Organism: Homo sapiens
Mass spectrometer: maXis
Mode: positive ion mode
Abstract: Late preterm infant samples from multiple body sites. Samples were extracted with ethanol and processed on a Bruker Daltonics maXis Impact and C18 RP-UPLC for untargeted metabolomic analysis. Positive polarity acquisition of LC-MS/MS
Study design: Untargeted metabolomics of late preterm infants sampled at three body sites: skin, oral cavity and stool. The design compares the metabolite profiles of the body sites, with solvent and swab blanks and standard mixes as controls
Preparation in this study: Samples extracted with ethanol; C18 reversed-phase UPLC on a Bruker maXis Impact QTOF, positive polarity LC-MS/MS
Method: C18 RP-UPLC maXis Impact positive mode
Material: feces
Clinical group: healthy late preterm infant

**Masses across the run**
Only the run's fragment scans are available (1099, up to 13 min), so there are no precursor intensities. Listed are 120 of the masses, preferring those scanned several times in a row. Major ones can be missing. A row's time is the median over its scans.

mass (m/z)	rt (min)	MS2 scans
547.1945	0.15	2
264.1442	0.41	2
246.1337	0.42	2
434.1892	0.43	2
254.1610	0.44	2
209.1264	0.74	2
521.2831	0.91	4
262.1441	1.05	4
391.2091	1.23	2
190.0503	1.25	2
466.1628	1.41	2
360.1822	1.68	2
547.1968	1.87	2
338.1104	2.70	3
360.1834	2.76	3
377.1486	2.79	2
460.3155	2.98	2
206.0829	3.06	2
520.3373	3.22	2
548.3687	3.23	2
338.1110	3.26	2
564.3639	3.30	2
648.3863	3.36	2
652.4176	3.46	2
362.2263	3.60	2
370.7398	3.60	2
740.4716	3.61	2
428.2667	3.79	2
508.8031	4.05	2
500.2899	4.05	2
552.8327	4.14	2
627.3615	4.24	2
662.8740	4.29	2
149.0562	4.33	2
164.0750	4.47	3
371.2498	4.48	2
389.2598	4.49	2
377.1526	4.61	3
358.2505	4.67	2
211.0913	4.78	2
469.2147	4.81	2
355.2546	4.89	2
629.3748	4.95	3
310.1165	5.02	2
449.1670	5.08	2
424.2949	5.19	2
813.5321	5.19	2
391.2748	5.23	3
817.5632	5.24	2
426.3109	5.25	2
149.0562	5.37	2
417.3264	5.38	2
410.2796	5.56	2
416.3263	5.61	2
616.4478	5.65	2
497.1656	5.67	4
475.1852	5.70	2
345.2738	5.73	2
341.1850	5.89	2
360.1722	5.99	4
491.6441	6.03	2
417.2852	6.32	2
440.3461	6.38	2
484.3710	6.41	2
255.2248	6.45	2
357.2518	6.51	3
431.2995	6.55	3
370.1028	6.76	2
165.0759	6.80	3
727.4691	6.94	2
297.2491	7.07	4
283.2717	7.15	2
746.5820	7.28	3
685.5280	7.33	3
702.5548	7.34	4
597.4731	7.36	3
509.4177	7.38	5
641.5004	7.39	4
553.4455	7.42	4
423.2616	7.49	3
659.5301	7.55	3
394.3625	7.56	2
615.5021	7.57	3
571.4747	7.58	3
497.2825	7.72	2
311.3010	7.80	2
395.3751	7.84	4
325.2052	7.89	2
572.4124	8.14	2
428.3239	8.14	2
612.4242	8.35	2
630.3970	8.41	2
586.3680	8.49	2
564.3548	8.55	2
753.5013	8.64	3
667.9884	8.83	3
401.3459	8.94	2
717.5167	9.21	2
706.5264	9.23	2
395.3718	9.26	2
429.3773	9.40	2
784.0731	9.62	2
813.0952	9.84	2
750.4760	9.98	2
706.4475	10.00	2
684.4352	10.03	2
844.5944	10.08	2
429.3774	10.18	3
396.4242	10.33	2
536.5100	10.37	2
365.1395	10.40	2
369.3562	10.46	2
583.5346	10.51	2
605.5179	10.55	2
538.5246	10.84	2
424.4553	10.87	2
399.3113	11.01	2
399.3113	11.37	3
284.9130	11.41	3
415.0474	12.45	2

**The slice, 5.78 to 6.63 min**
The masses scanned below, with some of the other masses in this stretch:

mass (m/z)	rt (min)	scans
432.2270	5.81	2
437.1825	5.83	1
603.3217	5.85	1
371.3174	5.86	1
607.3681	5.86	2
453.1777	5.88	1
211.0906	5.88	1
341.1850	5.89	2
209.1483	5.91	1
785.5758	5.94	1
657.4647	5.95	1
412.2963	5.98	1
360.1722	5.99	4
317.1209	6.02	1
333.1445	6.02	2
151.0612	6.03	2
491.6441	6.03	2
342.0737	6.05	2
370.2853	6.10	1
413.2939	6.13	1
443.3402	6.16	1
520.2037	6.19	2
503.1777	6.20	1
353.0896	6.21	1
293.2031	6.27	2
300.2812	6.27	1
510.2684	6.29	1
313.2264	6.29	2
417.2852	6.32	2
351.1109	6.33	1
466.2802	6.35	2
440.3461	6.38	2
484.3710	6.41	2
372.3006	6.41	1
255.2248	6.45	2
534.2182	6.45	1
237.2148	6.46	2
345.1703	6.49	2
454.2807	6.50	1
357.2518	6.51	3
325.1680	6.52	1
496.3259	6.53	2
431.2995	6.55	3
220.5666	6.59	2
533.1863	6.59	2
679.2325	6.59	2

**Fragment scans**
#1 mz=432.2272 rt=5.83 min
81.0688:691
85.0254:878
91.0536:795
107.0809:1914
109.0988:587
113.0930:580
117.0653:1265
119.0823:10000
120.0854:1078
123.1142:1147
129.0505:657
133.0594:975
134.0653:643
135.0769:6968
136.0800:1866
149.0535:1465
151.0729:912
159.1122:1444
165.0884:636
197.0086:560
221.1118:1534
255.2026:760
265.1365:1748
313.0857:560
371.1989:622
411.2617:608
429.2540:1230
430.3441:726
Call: Fragments with one fitting formula: 117.0653 C4H9N2O2+, 107.0809 C3H11N2O2+. No formula scored well. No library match.

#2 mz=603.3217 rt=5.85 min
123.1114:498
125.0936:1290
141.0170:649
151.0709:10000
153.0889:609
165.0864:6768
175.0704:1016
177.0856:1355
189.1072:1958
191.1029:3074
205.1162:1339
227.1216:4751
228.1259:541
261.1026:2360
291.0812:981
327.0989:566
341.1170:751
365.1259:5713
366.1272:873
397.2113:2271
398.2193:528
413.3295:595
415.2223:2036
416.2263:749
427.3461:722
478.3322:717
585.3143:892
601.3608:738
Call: Ranked ion formulas (unconfirmed): C30H49N2NaO7P+ 0.31. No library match.

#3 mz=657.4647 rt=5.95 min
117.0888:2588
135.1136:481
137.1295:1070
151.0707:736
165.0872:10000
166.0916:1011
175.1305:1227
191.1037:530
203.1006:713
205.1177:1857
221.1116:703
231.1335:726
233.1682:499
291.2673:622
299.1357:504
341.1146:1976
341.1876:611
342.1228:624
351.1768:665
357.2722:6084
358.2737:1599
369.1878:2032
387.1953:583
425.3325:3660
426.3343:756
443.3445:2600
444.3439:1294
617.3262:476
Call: Tentative composition C34H66NaO10+. The call may need more than this one scan.

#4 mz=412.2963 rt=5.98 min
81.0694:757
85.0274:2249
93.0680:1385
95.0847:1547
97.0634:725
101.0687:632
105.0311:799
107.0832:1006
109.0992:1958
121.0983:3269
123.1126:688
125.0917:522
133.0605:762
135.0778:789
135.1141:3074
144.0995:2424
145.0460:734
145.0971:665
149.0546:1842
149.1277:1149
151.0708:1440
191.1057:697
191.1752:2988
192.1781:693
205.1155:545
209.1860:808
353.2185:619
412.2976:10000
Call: Tentative composition C19H42NO8+. The call may need more than this one scan. Much of the strong signal is not assigned to this ion.

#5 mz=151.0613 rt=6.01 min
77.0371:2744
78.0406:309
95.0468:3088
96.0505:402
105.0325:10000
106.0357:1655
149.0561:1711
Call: Likely formula C6H6N4O ([M+H]+, ion C6H7N4O+). This scan alone may not settle the call.

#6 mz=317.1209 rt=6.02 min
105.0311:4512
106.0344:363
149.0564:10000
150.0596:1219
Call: Ranked ion formulas (unconfirmed): C13H21N2O5S+ 0.09. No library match.

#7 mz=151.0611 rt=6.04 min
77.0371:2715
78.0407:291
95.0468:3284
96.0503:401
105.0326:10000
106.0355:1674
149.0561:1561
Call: Likely formula C6H6N4O ([M+H]+, ion C6H7N4O+). This scan alone may not settle the call.

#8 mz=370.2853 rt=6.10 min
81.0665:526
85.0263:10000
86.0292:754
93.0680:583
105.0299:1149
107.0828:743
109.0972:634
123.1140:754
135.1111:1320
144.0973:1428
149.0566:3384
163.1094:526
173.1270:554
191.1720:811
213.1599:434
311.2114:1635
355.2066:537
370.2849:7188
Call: Likely formula C21H37N3O ([M+Na]+, ion C21H37N3NaO+). Another ion of the same compound would help confirm this.
Annotated peaks:
  163.1094 C9H16NaO+
  311.2114 C18H28N2NaO+ (loss of C3H9N)
  370.2849 C21H37N3NaO+ precursor

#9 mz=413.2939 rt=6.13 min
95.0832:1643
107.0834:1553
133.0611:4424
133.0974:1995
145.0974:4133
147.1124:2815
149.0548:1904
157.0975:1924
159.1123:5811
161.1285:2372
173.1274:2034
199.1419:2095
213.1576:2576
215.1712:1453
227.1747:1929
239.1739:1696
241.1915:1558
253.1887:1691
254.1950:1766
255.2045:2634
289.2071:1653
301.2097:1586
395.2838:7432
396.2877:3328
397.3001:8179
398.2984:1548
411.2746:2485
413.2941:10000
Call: Neutral losses: H2O to 395.2838. Fragments with one fitting formula: 147.1124 C6H15N2O2+. No formula scored well. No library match.

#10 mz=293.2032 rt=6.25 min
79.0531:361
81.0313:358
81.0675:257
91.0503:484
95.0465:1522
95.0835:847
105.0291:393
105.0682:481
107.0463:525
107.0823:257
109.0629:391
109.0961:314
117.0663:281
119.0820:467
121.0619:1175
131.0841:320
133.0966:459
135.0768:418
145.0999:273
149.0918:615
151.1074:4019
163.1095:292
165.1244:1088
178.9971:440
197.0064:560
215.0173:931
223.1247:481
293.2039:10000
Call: No formula scored well. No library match.

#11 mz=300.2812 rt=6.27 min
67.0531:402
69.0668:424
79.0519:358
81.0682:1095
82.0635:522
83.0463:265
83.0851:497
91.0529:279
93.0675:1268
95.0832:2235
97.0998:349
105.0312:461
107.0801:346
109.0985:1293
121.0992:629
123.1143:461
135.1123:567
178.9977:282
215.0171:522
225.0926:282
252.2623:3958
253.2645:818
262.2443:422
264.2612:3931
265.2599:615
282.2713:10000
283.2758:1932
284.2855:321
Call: Neutral losses: H2O to 282.2713, 2 H2O to 264.2612. No formula scored well. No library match.

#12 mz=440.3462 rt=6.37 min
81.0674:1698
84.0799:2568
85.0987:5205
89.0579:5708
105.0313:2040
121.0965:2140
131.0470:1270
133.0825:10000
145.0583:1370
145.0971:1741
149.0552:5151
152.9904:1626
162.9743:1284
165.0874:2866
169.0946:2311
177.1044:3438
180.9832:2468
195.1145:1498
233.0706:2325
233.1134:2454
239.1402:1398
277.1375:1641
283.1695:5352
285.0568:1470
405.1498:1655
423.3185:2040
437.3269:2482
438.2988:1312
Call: Neutral losses: NH3 to 423.3185. Fragments with one fitting formula: 145.0971 C6H13N2O2+, 121.0965 C4H13N2O2+, 84.0799 C5H10N+. No formula scored well. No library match.

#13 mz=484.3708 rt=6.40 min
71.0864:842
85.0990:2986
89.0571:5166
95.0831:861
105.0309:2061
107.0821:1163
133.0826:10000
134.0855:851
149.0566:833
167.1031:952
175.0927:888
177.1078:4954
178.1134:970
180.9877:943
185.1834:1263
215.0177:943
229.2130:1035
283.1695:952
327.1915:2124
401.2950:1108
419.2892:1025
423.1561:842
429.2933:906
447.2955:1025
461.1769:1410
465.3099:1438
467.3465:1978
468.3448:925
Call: Neutral losses: NH3 to 467.3465. Fragments with one fitting formula: 71.0864 C5H11+. No formula scored well. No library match.

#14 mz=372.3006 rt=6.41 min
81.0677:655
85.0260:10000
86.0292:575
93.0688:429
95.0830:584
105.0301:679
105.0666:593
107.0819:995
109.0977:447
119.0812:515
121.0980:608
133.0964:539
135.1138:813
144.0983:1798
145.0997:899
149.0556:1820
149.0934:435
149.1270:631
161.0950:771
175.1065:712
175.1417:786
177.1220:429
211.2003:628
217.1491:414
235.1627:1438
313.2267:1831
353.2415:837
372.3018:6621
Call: Neutral losses: C3H9N to 313.2267. Fragments with one fitting formula: 133.0964 C5H13N2O2+, 119.0812 C4H11N2O2+. No formula scored well. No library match.

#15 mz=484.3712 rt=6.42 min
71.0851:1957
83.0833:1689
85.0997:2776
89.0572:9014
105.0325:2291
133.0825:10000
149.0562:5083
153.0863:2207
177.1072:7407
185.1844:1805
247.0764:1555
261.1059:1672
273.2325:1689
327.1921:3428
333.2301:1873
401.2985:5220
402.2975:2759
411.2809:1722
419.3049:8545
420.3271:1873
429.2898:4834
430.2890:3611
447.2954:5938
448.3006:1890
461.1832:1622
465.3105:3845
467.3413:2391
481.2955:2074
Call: Neutral losses: NH3 to 467.3413. Fragments with one fitting formula: 71.0851 C5H11+. No formula scored well. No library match.

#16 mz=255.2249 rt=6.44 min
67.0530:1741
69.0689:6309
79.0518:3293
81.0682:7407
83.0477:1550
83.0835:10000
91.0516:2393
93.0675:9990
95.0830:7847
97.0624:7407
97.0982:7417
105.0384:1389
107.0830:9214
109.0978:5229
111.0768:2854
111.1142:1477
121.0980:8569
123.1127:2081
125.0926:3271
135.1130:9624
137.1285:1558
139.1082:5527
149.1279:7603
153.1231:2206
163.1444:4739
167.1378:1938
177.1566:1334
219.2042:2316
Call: Neutral losses: 2 H2O to 219.2042. No formula scored well. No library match.

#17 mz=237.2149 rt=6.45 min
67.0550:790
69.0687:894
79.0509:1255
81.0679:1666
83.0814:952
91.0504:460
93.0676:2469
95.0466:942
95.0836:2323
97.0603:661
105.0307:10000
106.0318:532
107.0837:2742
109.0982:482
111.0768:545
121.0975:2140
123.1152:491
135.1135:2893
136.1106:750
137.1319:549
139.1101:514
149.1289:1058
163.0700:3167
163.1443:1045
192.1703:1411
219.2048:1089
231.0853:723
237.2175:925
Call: Neutral losses: H2O to 219.2048. No formula scored well. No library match.

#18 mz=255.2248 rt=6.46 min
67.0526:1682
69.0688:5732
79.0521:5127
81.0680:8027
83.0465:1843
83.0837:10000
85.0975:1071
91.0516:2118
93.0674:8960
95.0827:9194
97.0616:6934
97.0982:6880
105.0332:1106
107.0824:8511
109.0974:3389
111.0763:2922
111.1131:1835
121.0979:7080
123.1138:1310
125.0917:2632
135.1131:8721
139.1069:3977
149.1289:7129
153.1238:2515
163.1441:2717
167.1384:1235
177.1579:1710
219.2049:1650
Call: Neutral losses: 2 H2O to 219.2049. No formula scored well. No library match.

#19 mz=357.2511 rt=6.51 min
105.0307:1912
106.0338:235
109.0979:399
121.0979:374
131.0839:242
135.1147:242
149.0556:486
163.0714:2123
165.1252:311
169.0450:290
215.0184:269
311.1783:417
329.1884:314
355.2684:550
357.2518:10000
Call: Ranked ion formulas (unconfirmed): C17H33N4O4+ 0.09. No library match.

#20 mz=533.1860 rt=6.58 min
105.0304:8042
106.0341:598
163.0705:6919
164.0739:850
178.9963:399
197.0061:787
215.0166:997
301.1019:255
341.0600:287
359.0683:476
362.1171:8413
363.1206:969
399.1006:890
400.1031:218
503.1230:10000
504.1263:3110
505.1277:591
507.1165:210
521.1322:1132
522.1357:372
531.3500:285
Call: Tentative composition C30H29O9+. Another ion of the same compound would help confirm this. Much of the strong signal is not assigned to this ion.

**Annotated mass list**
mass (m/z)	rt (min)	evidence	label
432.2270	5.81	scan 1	no label
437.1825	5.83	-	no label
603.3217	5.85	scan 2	no label
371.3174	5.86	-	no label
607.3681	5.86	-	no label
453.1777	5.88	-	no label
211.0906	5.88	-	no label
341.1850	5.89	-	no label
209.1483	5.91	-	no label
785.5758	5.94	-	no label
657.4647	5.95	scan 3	tentatively C34H66NaO10+
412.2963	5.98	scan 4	tentatively C19H42NO8+ (the spectrum may be mixed)
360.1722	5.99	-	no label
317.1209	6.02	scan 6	no label
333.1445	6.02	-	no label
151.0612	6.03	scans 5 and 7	probably C6H6N4O [M+H]+
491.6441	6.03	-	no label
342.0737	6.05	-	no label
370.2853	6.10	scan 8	probably C21H37N3O [M+Na]+
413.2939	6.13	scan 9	no label
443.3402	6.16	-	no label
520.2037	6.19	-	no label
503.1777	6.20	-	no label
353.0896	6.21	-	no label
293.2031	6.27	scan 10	no label
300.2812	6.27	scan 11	no label
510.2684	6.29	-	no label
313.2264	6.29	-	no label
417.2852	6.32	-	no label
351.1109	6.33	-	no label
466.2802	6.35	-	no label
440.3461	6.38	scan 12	no label
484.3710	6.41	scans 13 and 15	no label
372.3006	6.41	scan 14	no label
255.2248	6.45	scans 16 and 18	no label
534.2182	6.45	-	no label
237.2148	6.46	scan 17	no label
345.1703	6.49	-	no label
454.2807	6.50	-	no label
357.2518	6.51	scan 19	no label
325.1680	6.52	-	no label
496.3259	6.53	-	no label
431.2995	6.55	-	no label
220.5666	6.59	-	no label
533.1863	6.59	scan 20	tentatively C30H29O9+ (the spectrum may be mixed)
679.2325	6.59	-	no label